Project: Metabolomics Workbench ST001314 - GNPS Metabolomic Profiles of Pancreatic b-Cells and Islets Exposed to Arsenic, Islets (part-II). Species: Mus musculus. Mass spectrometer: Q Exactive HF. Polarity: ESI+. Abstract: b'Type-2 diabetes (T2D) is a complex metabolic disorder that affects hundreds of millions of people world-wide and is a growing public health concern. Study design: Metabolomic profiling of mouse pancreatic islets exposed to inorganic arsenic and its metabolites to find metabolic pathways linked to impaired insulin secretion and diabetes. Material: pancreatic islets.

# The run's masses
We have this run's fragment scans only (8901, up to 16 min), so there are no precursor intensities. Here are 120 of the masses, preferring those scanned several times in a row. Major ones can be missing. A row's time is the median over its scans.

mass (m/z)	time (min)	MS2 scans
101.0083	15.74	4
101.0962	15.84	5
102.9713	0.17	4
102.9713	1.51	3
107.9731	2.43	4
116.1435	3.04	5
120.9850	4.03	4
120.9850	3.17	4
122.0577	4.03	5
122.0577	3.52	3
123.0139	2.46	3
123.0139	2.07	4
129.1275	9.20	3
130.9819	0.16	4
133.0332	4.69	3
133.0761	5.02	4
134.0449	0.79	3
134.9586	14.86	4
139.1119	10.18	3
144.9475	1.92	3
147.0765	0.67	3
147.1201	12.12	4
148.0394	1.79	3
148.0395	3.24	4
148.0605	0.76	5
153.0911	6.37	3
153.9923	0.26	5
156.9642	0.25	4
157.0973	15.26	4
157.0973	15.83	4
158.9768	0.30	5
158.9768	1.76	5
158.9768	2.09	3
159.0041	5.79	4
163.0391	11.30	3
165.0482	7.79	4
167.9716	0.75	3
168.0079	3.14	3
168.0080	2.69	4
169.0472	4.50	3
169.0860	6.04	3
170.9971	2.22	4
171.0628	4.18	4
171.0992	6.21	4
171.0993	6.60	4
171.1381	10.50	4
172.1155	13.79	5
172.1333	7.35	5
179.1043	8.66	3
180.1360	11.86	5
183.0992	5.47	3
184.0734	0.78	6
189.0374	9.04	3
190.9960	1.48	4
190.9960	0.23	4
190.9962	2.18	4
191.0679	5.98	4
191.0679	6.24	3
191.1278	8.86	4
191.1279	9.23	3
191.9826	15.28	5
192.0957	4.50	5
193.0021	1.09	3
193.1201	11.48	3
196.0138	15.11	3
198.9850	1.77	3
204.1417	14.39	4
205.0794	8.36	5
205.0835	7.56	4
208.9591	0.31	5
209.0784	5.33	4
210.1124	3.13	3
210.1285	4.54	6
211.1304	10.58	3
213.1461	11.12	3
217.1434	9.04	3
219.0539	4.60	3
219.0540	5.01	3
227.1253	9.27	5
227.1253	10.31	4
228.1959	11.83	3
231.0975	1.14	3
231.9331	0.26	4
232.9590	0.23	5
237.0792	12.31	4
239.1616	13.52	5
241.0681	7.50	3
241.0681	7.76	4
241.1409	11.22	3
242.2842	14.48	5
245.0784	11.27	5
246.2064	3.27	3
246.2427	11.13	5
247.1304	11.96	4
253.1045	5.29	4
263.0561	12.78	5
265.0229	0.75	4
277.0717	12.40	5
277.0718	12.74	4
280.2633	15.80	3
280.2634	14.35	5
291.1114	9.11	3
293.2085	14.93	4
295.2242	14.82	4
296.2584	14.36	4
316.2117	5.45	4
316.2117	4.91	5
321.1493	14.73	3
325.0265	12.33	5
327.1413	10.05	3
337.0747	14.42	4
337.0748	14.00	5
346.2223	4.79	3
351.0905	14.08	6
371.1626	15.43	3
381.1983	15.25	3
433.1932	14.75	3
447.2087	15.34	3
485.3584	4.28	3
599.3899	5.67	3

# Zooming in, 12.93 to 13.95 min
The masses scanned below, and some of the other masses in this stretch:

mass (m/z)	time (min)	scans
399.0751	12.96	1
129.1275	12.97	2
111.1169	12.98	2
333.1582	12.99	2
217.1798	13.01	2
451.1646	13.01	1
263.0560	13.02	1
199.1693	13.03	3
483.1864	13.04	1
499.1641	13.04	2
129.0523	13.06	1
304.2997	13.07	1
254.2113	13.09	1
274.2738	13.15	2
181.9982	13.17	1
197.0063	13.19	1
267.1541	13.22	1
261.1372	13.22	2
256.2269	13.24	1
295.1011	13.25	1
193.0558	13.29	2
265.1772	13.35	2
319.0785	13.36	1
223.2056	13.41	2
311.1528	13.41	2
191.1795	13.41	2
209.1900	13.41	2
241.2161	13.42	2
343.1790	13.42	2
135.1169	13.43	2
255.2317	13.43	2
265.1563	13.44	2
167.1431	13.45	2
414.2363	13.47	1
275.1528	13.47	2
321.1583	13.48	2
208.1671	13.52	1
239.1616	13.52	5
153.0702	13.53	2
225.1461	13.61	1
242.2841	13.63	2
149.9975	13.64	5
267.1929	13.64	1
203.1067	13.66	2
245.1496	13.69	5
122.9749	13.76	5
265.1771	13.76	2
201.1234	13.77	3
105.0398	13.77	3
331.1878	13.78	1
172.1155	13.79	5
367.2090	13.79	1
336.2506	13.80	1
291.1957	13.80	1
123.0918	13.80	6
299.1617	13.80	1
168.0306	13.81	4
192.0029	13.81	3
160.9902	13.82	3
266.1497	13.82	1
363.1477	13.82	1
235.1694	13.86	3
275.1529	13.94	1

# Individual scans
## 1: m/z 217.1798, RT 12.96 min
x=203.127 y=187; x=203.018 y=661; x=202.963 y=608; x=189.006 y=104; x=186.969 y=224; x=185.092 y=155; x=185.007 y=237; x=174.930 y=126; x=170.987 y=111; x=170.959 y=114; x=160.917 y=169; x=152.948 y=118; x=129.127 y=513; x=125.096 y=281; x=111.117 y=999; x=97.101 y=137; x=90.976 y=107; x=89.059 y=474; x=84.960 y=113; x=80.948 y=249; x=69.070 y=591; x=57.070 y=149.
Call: Likely formula C12H24O3 ([M+H]+, ion C12H25O3+).

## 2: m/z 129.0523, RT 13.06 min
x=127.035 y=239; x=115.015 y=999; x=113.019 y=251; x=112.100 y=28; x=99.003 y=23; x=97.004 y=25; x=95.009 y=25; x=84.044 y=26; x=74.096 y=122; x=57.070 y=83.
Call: Likely magnesium adduct ion: MgC6H10Na+. (p = 0.62)

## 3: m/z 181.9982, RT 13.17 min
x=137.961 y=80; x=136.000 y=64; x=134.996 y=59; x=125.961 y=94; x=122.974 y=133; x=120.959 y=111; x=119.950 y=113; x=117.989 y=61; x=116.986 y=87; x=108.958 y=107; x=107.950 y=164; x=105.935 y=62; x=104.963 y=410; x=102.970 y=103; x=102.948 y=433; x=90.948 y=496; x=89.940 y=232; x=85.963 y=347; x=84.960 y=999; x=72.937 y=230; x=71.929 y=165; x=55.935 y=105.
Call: Reads as inorganic or metal-containing ion. (p = 0.80)

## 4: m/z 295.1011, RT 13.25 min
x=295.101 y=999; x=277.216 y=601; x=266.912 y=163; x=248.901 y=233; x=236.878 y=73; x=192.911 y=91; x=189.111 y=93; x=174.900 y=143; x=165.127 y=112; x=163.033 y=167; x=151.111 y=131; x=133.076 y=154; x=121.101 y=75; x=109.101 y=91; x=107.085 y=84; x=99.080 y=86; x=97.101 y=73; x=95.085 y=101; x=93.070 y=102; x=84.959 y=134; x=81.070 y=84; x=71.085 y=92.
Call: Formula: undetermined. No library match.

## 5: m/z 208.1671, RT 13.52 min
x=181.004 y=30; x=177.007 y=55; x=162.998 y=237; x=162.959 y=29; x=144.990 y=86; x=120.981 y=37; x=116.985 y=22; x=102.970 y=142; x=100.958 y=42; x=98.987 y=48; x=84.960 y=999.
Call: Ion formula probably C11H23NNaO+. This ion alone may not settle the call. Much of the strong signal is not assigned to this ion.

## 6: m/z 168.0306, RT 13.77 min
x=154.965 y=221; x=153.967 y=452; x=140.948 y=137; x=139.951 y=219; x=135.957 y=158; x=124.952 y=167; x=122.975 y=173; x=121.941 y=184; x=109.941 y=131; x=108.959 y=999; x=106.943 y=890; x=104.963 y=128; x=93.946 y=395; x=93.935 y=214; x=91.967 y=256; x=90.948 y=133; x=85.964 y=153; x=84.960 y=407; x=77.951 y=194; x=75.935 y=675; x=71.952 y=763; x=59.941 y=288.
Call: Reads as inorganic or metal-containing ion. (p = 0.80)

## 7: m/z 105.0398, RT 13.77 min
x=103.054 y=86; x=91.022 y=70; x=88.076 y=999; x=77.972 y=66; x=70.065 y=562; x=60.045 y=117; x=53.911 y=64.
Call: Formula: undetermined. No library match.

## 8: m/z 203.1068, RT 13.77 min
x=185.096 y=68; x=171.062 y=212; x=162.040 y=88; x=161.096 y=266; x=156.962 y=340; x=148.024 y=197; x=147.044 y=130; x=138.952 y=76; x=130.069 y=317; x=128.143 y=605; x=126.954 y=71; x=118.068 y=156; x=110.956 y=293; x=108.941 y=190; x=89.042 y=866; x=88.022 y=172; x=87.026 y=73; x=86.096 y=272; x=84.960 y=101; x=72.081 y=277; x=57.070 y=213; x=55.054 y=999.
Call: Mass differences fit C2H2O to 161.096, C4H8 to 147.044. Formula: undetermined. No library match.

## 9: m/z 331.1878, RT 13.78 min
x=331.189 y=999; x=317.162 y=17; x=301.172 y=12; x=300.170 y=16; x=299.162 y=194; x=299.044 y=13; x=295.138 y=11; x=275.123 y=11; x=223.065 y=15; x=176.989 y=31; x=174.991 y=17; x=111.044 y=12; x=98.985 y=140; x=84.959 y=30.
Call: Mass differences fit CH4O to 299.162. Ion formula probably C18H28NaO4+. This scan alone may not settle the call. (p = 0.77).
Possible structures for C18H28O4 [M+Na]+ (probability):
- Paecilocin B, CCCCCCCCC1(OC)OC(OC)c2c(O)cccc21 (0.18)
- something else (0.82)

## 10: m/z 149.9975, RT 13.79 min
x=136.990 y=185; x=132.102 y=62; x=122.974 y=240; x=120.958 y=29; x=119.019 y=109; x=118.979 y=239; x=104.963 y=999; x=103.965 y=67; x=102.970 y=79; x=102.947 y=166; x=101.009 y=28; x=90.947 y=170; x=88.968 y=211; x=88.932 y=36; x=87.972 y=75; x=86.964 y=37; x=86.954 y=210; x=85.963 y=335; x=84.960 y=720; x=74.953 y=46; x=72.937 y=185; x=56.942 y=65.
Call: Reads as inorganic or metal-containing ion. (p = 0.80)

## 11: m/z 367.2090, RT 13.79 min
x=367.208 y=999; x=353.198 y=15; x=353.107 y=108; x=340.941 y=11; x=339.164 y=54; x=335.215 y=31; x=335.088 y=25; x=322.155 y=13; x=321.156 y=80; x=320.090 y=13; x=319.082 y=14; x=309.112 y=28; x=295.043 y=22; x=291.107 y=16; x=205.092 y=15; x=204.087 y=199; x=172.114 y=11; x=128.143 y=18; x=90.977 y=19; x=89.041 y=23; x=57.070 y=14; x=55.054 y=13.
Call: Composition C18H32NaO6+; not identified further. This ion alone may not settle the call.

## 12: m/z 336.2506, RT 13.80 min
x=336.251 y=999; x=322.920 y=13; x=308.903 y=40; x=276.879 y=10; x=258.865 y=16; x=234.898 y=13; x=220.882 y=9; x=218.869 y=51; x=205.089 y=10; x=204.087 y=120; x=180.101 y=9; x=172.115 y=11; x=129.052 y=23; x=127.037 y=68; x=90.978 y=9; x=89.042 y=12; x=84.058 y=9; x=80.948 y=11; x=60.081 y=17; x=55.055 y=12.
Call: Formula: undetermined. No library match.

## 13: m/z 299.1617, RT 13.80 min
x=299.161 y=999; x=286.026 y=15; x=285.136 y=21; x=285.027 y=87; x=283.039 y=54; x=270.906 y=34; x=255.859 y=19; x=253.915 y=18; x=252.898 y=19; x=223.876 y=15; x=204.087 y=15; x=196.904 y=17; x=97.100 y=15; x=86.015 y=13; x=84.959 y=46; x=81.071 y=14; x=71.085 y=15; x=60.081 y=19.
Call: Composition C17H24NaO3+; not identified further. This ion alone may not settle the call.

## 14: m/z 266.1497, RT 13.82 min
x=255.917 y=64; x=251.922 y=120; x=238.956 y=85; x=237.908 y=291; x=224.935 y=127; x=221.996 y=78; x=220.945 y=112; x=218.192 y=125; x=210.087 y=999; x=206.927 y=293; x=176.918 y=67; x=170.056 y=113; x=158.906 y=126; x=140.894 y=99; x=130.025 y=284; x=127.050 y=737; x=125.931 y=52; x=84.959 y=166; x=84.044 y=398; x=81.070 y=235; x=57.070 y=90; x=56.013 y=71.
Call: Mass differences fit C4H8 to 210.087. Likely formula C13H19N3O3 ([M+H]+, ion C13H20N3O3+). (p = 0.74).
Possible structures for C13H19N3O3 [M+H]+ (probability):
- C=CCn1c(=O)n(CC=C)c(=O)n(C(C)(C)C)c1=O (in silico) (0.10)
- 1-butyl-3,5-bis(prop-2-enyl)-1,3,5-triazinane-2,4,6-trione, C=CCn1c(=O)n(CC=C)c(=O)n(CCCC)c1=O (0.04)
- something else (0.86)

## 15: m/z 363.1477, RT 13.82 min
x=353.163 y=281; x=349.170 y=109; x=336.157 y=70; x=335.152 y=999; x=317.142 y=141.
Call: Mass differences fit CO to 335.152, CH2O2 to 317.142. Tentative formulas, best first: C16H27O7S+, score 0.32. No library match.

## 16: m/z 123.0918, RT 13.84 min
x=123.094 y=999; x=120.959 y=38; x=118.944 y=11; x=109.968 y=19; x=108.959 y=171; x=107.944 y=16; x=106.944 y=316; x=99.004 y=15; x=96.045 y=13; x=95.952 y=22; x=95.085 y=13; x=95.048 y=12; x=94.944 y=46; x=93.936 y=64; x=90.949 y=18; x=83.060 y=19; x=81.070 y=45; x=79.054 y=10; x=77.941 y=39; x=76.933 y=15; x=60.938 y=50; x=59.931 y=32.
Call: Formula: undetermined. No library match.

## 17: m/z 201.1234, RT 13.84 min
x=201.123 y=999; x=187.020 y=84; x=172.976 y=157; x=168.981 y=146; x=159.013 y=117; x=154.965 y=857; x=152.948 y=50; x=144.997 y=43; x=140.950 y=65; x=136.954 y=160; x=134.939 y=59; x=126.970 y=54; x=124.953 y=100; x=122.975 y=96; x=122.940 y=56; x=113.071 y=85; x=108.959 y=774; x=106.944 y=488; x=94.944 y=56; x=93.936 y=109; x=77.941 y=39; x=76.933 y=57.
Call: Reads as inorganic or metal-containing ion. (p = 0.80)

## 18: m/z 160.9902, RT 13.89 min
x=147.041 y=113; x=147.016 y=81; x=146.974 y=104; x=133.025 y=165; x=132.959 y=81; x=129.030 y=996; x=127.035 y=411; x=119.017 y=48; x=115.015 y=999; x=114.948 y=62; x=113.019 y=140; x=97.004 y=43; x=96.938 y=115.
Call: Likely magnesium adduct ion: MgC7H5OS+. (p = 0.63)

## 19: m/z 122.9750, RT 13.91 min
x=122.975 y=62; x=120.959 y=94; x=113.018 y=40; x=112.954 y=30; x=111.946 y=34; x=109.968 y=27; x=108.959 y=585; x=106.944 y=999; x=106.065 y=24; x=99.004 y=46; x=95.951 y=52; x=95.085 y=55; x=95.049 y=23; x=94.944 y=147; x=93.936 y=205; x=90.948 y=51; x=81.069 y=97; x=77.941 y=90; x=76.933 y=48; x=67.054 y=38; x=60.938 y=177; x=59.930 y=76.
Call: Reads as inorganic or metal-containing ion. (p = 0.80)

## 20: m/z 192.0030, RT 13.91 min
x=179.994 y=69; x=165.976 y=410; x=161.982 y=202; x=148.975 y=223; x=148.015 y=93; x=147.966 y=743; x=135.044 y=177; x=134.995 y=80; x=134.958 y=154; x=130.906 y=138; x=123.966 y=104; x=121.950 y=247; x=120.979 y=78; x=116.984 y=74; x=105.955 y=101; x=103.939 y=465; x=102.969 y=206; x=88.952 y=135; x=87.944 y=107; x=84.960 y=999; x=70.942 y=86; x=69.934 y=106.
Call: Reads as inorganic or metal-containing ion. (p = 0.80)

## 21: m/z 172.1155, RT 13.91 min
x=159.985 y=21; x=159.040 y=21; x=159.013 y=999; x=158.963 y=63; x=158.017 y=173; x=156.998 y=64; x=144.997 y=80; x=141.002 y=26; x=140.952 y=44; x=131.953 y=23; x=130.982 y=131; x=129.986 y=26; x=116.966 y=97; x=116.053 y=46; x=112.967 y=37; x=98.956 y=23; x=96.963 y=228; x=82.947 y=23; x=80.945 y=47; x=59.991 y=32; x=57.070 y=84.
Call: Composition C9H18NS+; not identified further. May be an in-source fragment. Much of the strong signal is not assigned to this ion.

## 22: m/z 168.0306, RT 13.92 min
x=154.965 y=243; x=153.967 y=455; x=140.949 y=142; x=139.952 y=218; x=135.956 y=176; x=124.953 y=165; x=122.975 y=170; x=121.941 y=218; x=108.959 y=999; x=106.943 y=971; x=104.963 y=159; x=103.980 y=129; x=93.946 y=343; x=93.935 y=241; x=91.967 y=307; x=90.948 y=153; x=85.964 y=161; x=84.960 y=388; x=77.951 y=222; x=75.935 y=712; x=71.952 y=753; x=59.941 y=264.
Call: Reads as inorganic or metal-containing ion. (p = 0.80)

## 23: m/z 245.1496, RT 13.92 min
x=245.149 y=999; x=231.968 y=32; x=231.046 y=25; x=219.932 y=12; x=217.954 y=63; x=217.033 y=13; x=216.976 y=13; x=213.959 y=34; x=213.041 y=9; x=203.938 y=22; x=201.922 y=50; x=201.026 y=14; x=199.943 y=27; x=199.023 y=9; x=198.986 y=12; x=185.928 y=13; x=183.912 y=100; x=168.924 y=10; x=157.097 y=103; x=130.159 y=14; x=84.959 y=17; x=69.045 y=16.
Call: Formula: undetermined. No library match.

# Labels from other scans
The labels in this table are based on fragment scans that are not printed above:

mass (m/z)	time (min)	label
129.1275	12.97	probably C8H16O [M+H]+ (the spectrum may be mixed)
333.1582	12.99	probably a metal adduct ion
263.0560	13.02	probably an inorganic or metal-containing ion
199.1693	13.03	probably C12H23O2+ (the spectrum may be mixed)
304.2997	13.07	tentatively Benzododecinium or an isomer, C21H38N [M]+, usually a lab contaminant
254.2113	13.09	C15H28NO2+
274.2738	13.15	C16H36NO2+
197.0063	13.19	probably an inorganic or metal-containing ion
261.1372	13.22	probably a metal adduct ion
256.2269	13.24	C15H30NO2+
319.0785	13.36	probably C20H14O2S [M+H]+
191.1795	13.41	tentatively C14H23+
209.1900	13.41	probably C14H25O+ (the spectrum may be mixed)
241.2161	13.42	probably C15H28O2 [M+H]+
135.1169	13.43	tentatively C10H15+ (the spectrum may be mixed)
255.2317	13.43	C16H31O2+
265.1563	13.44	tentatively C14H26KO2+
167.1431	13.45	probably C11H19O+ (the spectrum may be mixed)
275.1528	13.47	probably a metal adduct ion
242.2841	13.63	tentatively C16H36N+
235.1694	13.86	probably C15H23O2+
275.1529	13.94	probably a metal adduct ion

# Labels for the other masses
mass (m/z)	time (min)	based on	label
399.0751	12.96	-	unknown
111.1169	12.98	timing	probably [M+H-H2O]+ of the molecule that gives 129.1275 (C8H16O)
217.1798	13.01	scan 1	probably C12H24O3 [M+H]+
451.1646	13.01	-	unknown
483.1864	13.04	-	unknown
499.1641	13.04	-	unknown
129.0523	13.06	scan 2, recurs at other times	probably a magnesium adduct ion (perhaps background, or a peak's tail)
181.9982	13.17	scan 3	probably an inorganic or metal-containing ion
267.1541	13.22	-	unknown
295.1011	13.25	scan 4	unknown
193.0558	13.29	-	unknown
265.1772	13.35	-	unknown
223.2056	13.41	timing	probably [M+H-H2O]+ of the molecule that gives 241.2161 (C15H28O2)
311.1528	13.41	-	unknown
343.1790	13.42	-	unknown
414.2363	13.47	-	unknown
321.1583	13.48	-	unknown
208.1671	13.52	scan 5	tentatively C11H23NNaO+ (the spectrum may be mixed)
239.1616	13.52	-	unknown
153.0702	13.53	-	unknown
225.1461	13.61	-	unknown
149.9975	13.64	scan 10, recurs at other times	probably an inorganic or metal-containing ion (perhaps background, or a peak's tail)
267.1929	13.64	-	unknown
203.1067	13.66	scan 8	unknown
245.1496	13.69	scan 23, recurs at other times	unknown (perhaps background, or a peak's tail)
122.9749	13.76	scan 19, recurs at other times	probably an inorganic or metal-containing ion (perhaps background, or a peak's tail)
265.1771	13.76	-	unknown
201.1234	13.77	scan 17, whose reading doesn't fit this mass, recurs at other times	unknown (perhaps background, or a peak's tail)
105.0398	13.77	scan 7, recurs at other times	unknown (perhaps background, or a peak's tail)
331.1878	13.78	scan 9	tentatively C18H28NaO4+
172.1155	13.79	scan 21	probably C9H18NS+ (the spectrum may be mixed)
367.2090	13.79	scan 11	probably C18H32NaO6+
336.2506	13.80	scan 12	unknown
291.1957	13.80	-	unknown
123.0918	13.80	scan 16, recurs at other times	unknown (perhaps background, or a peak's tail)
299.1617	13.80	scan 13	probably C17H24NaO3+
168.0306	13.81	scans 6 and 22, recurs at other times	probably an inorganic or metal-containing ion (perhaps background, or a peak's tail)
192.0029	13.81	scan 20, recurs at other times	probably an inorganic or metal-containing ion (perhaps background, or a peak's tail)
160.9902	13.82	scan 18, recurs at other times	probably a magnesium adduct ion (perhaps background, or a peak's tail)
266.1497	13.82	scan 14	probably C13H19N3O3 [M+H]+
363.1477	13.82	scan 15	unknown

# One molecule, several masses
- At 12.97 min, 2 masses probably come from one molecule, C8H16O: 129.1275 [M+H]+ and 111.1169 [M+H-H2O]+.
- At 13.42 min, 2 masses probably come from one molecule, C15H28O2: 241.2161 [M+H]+ and 223.2056 [M+H-H2O]+.